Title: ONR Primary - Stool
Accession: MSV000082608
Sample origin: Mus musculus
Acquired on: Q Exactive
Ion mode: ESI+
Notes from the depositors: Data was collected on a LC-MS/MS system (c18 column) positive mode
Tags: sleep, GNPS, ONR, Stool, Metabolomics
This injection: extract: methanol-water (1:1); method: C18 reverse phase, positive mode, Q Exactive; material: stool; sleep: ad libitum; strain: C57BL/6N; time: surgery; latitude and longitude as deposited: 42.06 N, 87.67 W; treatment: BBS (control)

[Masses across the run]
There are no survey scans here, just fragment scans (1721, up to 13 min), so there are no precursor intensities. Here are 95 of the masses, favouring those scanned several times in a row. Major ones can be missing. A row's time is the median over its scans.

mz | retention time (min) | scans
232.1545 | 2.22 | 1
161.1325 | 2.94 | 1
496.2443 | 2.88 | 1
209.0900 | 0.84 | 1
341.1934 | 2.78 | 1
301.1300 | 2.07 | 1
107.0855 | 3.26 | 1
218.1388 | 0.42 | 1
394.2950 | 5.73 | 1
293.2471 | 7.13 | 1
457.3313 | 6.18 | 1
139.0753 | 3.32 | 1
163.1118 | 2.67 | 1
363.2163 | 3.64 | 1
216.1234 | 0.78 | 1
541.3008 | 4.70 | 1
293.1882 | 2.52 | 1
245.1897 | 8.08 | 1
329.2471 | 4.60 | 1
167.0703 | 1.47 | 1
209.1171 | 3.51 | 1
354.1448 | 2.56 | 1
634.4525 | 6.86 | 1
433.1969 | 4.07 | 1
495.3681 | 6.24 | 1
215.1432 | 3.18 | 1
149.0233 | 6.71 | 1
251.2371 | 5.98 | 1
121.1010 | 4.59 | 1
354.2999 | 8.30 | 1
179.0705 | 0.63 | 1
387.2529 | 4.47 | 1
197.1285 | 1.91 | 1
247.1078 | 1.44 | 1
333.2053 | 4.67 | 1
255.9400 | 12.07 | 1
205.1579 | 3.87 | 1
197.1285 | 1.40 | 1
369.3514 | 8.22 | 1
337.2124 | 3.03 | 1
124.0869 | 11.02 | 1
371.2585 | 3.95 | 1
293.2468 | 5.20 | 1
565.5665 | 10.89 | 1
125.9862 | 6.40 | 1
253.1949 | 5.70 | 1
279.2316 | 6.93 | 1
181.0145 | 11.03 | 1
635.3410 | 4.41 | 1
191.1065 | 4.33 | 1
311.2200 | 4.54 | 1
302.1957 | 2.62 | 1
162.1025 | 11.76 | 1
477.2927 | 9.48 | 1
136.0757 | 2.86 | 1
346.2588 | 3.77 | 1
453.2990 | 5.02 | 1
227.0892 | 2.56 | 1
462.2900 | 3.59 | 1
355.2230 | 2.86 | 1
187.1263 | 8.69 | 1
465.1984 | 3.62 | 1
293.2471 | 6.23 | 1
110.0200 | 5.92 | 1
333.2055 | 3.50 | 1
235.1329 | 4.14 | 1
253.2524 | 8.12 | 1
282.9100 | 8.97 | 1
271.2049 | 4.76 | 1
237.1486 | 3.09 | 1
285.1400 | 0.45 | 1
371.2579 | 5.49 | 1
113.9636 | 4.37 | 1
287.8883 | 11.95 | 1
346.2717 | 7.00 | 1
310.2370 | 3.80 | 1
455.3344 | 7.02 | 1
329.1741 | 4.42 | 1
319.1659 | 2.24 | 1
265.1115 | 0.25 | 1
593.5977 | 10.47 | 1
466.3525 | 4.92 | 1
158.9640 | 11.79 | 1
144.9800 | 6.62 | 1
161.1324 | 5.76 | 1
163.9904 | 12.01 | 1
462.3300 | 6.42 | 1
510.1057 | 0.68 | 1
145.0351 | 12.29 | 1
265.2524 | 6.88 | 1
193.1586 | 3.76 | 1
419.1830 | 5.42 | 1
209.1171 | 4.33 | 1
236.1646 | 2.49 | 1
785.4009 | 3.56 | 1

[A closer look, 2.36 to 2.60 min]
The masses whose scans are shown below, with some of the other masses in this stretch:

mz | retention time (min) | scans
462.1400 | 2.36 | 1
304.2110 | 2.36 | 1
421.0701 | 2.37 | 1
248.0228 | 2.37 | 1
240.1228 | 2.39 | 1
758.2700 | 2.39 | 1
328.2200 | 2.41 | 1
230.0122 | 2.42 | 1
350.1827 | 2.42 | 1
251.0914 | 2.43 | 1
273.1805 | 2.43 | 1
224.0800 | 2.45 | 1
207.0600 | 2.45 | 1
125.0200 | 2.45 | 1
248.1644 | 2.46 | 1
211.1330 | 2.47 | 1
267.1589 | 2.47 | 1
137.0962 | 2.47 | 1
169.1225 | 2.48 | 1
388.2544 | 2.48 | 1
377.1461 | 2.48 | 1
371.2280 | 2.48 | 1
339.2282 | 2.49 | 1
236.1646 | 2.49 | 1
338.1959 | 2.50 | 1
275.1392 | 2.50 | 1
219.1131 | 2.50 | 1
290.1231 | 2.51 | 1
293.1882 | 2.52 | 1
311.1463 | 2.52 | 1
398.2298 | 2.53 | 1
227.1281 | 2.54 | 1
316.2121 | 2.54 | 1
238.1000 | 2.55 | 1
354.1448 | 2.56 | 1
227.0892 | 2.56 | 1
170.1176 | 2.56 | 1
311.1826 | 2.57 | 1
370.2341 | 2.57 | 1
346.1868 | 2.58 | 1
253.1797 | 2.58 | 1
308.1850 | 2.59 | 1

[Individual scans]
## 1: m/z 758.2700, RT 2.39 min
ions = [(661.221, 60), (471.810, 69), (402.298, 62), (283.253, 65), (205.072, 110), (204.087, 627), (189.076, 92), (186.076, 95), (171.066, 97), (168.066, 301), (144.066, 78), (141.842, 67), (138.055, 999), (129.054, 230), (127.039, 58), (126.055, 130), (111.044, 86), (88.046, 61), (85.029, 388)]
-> Tentatively CC(=O)NC1C(OC2C(CO)OC(O)C(O)C2OC2OC(C)C(O)C(O)C2OC(C)=O)OC(CO)C(O)C1OC1OC(CO)C(OC(C)=O)C(O)C1O or a related isomer (C30H49NO22, [M+H-H2O]+). Likely class: Organooxygen compounds.
Assigned peaks:
- 85.029: C4H5O2+
- 111.044: C6H7O2+
- 126.055: C6H8NO2+
- 127.039: C6H7O3+
- 129.054: C6H9O3+
- 138.055: C7H8NO2+
- 144.066: C6H10NO3+
- 168.066: C8H10NO3+
- 171.066: C8H11O4+
- 186.076: C8H12NO4+
- 189.076: C8H13O5+
- 204.087: C8H14NO5+

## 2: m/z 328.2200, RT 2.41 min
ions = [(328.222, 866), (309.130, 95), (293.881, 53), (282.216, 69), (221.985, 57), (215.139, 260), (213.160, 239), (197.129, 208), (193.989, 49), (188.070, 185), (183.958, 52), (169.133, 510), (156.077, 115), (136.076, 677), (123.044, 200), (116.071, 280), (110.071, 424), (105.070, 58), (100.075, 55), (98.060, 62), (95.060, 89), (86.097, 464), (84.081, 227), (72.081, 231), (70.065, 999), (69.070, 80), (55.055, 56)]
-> Ion formula probably C16H30N3O4+.
Assigned peaks:
- 55.055: C4H7+
- 69.070: C5H9+
- 70.065: C4H8N+
- 72.081: C4H10N+
- 84.081: C5H10N+
- 86.097: C5H12N+
- 95.060: C5H7N2+
- 98.060: C5H8NO+
- 100.075: C5H10NO+
- 105.070: C8H9+
- 110.071: C5H8N3+
- 116.071: C5H10NO2+
- 123.044: C7H7O2+
- 136.076: C8H10NO+
- 156.077: C6H10N3O2+
- 169.133: C9H17N2O+
- 197.129: C10H17N2O2+
- 213.160: C11H21N2O2+
- 215.139: C10H19N2O3+
- 328.222: C16H30N3O4+ (precursor)
Chance of each structure for C16H29N3O4 [M+H]+:
- CCC(C)C(NC(=O)C1CCCN1C(=O)C(N)C(C)C)C(=O)O: 5%
- Diprotin B, CC(C)CC(NC(=O)C1CCCN1C(=O)C(N)C(C)C)C(=O)O: 5%
- Ile-Pro-Val, CCC(C)C(N)C(=O)N1CCCC1C(=O)NC(C(=O)O)C(C)C: 5%
- something else: 85%

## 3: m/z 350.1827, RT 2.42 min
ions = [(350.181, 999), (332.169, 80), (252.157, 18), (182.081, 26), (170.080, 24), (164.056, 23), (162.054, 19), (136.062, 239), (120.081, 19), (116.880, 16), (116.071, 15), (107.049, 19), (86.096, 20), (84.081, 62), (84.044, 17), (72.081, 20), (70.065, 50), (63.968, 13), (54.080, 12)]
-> By mass alone: 136.062 C5H6N5+, 120.081 C8H10N+, 116.071 C5H10NO2+, 107.049 C7H7O+, 86.096 C5H12N+, 84.081 C5H10N+, 84.044 C4H6NO+, 72.081 C4H10N+, 70.065 C4H8N+. Possible markers: 136.062 (protonated adenine), 84.081 (lysine or pipecolate immonium), 70.065 (proline immonium).

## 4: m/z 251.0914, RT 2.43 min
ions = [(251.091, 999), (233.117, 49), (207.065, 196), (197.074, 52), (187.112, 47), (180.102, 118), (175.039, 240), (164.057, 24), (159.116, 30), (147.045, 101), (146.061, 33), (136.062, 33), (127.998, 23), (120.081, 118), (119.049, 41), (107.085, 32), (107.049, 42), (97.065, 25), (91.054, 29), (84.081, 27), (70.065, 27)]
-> Losses from the precursor: C5H8O4 to 119.049. By mass alone: 120.081 C8H10N+, 107.085 C8H11+, 107.049 C7H7O+, 97.065 C6H9O+, 91.054 C7H7+, 84.081 C5H10N+, 70.065 C4H8N+. Possible markers: 120.081 (phenylalanine immonium).

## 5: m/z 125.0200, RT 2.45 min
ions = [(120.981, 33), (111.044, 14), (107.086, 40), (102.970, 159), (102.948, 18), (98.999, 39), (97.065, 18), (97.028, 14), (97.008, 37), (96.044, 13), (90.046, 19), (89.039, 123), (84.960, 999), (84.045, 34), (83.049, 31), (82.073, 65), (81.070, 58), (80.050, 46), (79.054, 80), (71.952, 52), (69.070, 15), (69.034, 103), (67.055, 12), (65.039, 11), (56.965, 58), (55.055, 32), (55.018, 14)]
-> Reads as inorganic or metal-containing ion.

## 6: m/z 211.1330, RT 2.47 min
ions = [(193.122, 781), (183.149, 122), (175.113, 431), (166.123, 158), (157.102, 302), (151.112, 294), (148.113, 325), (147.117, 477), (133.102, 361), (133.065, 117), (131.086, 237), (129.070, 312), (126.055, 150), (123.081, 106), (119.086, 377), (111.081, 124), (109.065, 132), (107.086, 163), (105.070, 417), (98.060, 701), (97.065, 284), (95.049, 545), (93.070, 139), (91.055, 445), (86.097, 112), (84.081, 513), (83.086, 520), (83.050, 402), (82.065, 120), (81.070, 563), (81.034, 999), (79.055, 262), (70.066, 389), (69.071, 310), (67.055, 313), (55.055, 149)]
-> Losses from the precursor: H2O to 193.122, 2 H2O to 175.113, 3 H2O to 157.102, CH2O2 + H2O to 147.117. By mass alone: 166.123 C10H16NO+, 151.112 C10H15O+, 148.113 C10H14N+, 147.117 C11H15+, 133.102 C10H13+, 123.081 C8H11O+, 119.086 C9H11+, 111.081 C7H11O+, 109.065 C7H9O+, 107.086 C8H11+, 105.070 C8H9+, 97.065 C6H9O+, 95.049 C6H7O+, 93.070 C7H9+, 91.055 C7H7+, 86.097 C5H12N+, 83.086 C6H11+, 83.050 C5H7O+, 81.070 C6H9+, 81.034 C5H5O+, 79.055 C6H7+, 67.055 C5H7+. Possible markers: 91.055 (benzyl or tropylium).

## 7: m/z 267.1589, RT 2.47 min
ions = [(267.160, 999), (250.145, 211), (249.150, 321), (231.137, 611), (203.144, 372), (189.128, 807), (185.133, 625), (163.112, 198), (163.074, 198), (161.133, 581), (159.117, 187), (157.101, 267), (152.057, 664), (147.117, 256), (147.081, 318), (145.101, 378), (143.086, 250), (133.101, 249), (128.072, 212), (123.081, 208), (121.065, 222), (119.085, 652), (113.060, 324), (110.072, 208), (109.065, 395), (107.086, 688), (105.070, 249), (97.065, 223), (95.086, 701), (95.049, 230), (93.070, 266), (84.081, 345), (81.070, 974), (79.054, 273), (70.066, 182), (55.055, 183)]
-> Losses from the precursor: H2O to 249.150, 2 H2O to 231.137, CH2O2 + H2O to 203.144. By mass alone: 163.112 C11H15O+, 161.133 C12H17+, 159.117 C12H15+, 147.117 C11H15+, 145.101 C11H13+, 133.101 C10H13+, 123.081 C8H11O+, 121.065 C8H9O+, 119.085 C9H11+, 113.060 C6H9O2+, 109.065 C7H9O+, 107.086 C8H11+, 105.070 C8H9+, 97.065 C6H9O+, 95.086 C7H11+, 95.049 C6H7O+, 93.070 C7H9+, 84.081 C5H10N+, 81.070 C6H9+, 79.054 C6H7+, 55.055 C4H7+. Possible markers: 84.081 (lysine or pipecolate immonium).

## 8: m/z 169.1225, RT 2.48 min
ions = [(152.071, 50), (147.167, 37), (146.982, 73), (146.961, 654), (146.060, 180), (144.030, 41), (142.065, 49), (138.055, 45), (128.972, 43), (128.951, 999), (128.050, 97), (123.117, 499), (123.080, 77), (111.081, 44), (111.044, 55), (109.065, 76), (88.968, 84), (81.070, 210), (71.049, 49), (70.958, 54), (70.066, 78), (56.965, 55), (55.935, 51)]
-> C10H17O2+; most likely C10H16O2 as [M+H]+. No structure assigned. Some main peaks are unassigned, so the spectrum may be mixed.

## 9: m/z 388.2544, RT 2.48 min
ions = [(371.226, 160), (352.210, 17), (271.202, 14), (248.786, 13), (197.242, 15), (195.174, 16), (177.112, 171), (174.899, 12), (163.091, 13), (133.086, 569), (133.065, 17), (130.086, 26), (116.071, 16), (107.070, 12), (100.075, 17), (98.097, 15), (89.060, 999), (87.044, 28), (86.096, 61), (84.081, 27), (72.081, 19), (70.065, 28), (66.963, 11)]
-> [M+NH4]+ of C16H34O9, probably Octaethylene glycol, OCCOCCOCCOCCOCCOCCOCCOCCO.
Assigned peaks:
- 89.060: C4H9O2+ (piece *CCOCCO)
- 133.086: C6H13O3+ (piece *CCOCCOCCO)
- 177.112: C8H17O4+ (piece *CCOCCOCCOCCO)
Chance of each structure for C16H34O9 [M+NH4]+:
- Octaethylene glycol, OCCOCCOCCOCCOCCOCCOCCOCCO: 90%
- something else: 10%

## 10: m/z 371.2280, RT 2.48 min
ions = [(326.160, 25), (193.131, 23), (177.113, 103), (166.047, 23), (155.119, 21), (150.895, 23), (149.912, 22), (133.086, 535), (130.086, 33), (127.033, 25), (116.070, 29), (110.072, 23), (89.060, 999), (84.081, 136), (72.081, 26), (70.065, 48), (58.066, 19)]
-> Appears at about the same time as scan 9, and the two masses fit one molecule, C16H34O9, as [M+NH4]+ there and [M+H]+ here. Without that clue: By mass alone: 133.086 C6H13O3+, 89.060 C4H9O2+, 84.081 C5H10N+. Possible markers: 133.086 (polyethylene glycol unit), 89.060 (polyethylene glycol unit).

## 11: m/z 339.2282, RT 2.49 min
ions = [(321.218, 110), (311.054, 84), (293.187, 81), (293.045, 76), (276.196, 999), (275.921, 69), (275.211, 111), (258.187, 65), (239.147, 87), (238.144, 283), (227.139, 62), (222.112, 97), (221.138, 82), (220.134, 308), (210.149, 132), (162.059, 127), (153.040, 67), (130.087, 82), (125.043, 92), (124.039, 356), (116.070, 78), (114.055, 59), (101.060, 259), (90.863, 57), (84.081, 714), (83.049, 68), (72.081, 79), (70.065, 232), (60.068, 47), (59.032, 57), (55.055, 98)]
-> Ion formula probably C18H31N2O4+.
Assigned peaks:
- 55.055: C4H7+
- 70.065: C4H8N+
- 72.081: C4H10N+
- 83.049: C5H7O+
- 84.081: C5H10N+
- 101.060: C5H9O2+
- 114.055: C5H8NO2+
- 116.070: C5H10NO2+
- 124.039: C6H6NO2+
- 130.087: C6H12NO2+
- 210.149: C12H20NO2+
- 220.134: C13H18NO2+
- 222.112: C12H16NO3+
- 227.139: C11H19N2O3+
- 238.144: C13H20NO3+
- 275.211: C17H27N2O+
- 276.196: C17H26NO2+
- 293.187: C16H25N2O3+
- 321.218: C18H29N2O3+
Chance of each structure for C18H30N2O4 [M+H]+:
- NC(CCCCn1cccc1CCCCCCCC(=O)O)C(=O)O (in silico): 16%
- something else: 84%

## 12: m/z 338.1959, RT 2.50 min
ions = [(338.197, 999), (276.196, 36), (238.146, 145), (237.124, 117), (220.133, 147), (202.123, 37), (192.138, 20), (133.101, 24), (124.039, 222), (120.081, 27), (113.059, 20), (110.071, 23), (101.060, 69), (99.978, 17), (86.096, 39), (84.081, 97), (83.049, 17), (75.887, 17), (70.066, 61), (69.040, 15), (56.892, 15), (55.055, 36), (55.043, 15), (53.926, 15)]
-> Ion formula probably C18H28NO5+. This scan alone may not settle the call.
Assigned peaks:
- 55.055: C4H7+
- 70.066: C4H8N+
- 83.049: C5H7O+
- 84.081: C5H10N+
- 86.096: C5H12N+
- 101.060: C5H9O2+
- 113.059: C6H9O2+
- 120.081: C8H10N+
- 124.039: C6H6NO2+
- 133.101: C10H13+
- 192.138: C12H18NO+
- 202.123: C13H16NO+
- 220.133: C13H18NO2+
- 276.196: C17H26NO2+
- 338.197: C18H28NO5+ (precursor)
Chance of each structure for C18H27NO5 [M+H]+:
- Neosarranicine, CC=C(C)C(=O)OC1CCN2CCC(COC(=O)C(=CC)CO)C12: 14%
- 3,6-tigloyloxy-7-hydroxytropane, CC=C(C)C(=O)OC1CC2C(O)C(OC(=O)C(C)=CC)C(C1)N2C: 6%
- something else: 80%

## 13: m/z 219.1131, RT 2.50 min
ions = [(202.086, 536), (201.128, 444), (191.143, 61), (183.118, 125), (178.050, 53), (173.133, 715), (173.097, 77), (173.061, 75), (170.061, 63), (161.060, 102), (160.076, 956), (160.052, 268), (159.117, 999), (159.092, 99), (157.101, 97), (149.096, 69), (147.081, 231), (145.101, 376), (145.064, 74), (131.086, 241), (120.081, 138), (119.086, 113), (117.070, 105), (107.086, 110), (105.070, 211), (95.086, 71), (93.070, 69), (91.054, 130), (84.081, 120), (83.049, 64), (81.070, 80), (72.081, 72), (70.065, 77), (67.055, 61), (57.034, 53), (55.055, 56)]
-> Ion formula probably C12H15N2O2+.
Assigned peaks:
- 55.055: C4H7+
- 57.034: C3H5O+
- 67.055: C5H7+
- 70.065: C4H8N+
- 72.081: C4H10N+
- 81.070: C6H9+
- 83.049: C5H7O+
- 84.081: C5H10N+
- 91.054: C7H7+
- 93.070: C7H9+
- 95.086: C7H11+
- 105.070: C8H9+
- 107.086: C8H11+
- 117.070: C9H9+
- 119.086: C9H11+
- 120.081: C8H10N+
- 131.086: C10H11+
- 145.064: C10H9O+
- 145.101: C11H13+
- 147.081: C10H11O+
- 149.096: C10H13O+
- 159.092: C10H11N2+
- 160.052: C10H8O2+•
- 160.076: C10H10NO+
- 161.060: C10H9O2+
- 202.086: C12H12NO2+

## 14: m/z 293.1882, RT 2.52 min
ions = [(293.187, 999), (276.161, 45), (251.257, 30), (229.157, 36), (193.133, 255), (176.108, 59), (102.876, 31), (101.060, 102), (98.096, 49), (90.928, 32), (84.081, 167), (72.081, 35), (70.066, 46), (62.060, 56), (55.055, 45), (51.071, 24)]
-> Losses from the precursor: NH3 to 276.161. By mass alone: 101.060 C5H9O2+, 98.096 C6H12N+, 84.081 C5H10N+, 72.081 C4H10N+, 62.060 C2H8NO+, 55.055 C4H7+. Possible markers: 84.081 (lysine or pipecolate immonium).

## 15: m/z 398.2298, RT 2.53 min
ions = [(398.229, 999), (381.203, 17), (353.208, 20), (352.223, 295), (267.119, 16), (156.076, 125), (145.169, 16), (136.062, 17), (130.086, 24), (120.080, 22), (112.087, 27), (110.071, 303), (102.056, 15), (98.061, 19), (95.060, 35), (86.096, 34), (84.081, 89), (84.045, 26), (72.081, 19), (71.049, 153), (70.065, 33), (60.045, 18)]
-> Ion formula probably C19H32N3O6+.
Assigned peaks:
- 60.045: C2H6NO+
- 70.065: C4H8N+
- 71.049: C4H7O+
- 72.081: C4H10N+
- 84.045: C4H6NO+
- 84.081: C5H10N+
- 86.096: C5H12N+
- 95.060: C5H7N2+
- 98.061: C5H8NO+
- 102.056: C4H8NO2+
- 110.071: C5H8N3+
- 112.087: C5H10N3+
- 120.080: C8H10N+
- 130.086: C6H12NO2+
- 156.076: C6H10N3O2+
- 352.223: C18H30N3O4+
- 353.208: C18H29N2O5+
- 381.203: C19H29N2O6+
- 398.229: C19H32N3O6+ (precursor)

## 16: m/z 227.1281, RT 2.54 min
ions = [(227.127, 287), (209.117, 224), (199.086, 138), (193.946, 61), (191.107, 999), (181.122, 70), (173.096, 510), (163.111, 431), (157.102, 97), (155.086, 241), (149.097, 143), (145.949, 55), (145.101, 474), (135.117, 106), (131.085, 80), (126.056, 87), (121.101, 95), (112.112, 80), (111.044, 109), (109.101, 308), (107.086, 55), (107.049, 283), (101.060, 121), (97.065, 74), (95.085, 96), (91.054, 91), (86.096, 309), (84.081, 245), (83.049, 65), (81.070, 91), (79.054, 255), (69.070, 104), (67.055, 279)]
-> Losses from the precursor: H2O to 209.117, 2 H2O to 191.107, 3 H2O to 173.096, CH2O2 + H2O to 163.111. By mass alone: 163.111 C11H15O+, 149.097 C10H13O+, 135.117 C10H15+, 121.101 C9H13+, 111.044 C6H7O2+, 109.101 C8H13+, 107.086 C8H11+, 107.049 C7H7O+, 101.060 C5H9O2+, 97.065 C6H9O+, 95.085 C7H11+, 91.054 C7H7+, 86.096 C5H12N+, 84.081 C5H10N+, 83.049 C5H7O+, 81.070 C6H9+, 79.054 C6H7+, 69.070 C5H9+, 67.055 C5H7+. Possible markers: 86.096 (leucine or isoleucine immonium), 84.081 (lysine or pipecolate immonium).

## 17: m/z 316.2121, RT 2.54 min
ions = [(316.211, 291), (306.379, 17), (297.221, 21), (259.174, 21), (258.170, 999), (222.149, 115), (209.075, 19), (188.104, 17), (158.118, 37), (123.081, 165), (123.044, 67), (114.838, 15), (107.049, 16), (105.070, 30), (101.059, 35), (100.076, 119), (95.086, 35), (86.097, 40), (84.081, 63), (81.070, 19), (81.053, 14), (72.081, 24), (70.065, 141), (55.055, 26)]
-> Ion formula probably C16H30NO5+.
Assigned peaks:
- 70.065: C4H8N+
- 84.081: C5H10N+
- 100.076: C5H10NO+
- 123.044: C7H7O2+
- 123.081: C8H11O+
- 222.149: C13H20NO2+
- 258.170: C13H24NO4+
- 316.211: C16H30NO5+ (precursor)

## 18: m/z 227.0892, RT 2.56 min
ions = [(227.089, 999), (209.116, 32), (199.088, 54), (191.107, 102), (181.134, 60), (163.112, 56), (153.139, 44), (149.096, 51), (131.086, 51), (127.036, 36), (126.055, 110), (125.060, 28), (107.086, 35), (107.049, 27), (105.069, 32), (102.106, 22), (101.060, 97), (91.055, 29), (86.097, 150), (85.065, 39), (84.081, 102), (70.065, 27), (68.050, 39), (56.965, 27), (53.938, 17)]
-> By mass alone: 107.049 C7H7O+, 105.069 C8H9+, 101.060 C5H9O2+, 91.055 C7H7+, 85.065 C5H9O+, 84.081 C5H10N+, 70.065 C4H8N+, 68.050 C4H6N+. Possible markers: 91.055 (benzyl or tropylium), 84.081 (lysine or pipecolate immonium), 70.065 (proline immonium).

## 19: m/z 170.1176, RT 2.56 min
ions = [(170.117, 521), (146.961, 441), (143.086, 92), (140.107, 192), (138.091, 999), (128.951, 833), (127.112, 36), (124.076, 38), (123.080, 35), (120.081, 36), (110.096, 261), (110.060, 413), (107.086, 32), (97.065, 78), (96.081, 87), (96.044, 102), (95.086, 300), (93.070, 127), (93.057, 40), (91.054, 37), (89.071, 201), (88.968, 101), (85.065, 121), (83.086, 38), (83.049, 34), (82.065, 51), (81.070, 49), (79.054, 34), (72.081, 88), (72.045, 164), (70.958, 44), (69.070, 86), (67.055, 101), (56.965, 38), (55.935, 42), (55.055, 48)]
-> C9H16NO2+; most likely C9H15NO2 as [M+H]+. No structure assigned.
Assigned peaks:
- 55.055: C4H7+
- 67.055: C5H7+
- 69.070: C5H9+
- 72.045: C3H6NO+
- 72.081: C4H10N+
- 81.070: C6H9+
- 82.065: C5H8N+
- 85.065: C5H9O+
- 93.070: C7H9+
- 95.086: C7H11+
- 96.044: C5H6NO+
- 96.081: C6H10N+
- 97.065: C6H9O+
- 110.060: C6H8NO+
- 110.096: C7H12N+
- 138.091: C8H12NO+
- 140.107: C8H14NO+
- 170.117: C9H16NO2+ (precursor)

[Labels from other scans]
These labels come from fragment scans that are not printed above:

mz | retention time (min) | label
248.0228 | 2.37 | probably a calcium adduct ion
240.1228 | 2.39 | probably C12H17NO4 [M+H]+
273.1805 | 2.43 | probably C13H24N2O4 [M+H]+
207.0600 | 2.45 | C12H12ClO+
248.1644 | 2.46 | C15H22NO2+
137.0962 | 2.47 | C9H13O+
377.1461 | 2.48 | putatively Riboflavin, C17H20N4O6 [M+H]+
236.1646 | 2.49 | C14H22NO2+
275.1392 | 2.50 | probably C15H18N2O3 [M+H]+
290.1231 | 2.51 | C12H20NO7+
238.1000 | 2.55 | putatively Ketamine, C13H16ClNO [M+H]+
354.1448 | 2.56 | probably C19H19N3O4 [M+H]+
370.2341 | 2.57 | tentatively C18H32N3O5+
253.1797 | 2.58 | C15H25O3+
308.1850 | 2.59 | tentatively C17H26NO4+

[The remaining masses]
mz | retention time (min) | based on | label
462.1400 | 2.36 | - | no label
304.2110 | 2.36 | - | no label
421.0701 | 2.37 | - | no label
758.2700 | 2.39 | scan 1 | tentatively CC(=O)NC1C(OC2C(CO)OC(O)C(O)C2OC2OC(C)C(O)C(O)C2OC(C)=O)OC(CO)C(O)C1OC1OC(CO)C(OC(C)=O)C(O)C1O or an isomer, C30H49NO22 [M+H-H2O]+
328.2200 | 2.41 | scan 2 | tentatively C16H30N3O4+
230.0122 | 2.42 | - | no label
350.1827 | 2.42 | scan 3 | no label
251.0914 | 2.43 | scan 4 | no label
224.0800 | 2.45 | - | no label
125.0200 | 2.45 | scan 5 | probably an inorganic or metal-containing ion
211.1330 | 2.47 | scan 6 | no label
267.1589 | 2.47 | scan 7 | no label
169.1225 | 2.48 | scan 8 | probably C10H16O2 [M+H]+ (the spectrum may be mixed)
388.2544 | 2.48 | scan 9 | likely Octaethylene glycol, C16H34O9 [M+NH4]+, usually a lab contaminant
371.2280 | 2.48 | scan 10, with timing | probably [M+H]+ of the molecule that gives 388.2544 (likely Octaethylene glycol), usually a lab contaminant
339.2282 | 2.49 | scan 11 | tentatively C18H31N2O4+
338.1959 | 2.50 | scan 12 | tentatively C18H28NO5+
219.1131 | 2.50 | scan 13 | tentatively C12H15N2O2+
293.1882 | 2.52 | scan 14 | no label
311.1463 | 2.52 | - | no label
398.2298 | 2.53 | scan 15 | tentatively C19H32N3O6+
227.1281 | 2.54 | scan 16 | no label
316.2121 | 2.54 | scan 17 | tentatively C16H30NO5+
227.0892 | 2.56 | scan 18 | no label
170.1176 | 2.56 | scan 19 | probably C9H15NO2 [M+H]+
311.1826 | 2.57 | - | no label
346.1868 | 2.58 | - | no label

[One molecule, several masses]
- At 2.48 min, 2 masses probably come from one molecule, likely Octaethylene glycol (C16H34O9), usually a lab contaminant: 388.2544 [M+NH4]+ and 371.2280 [M+H]+.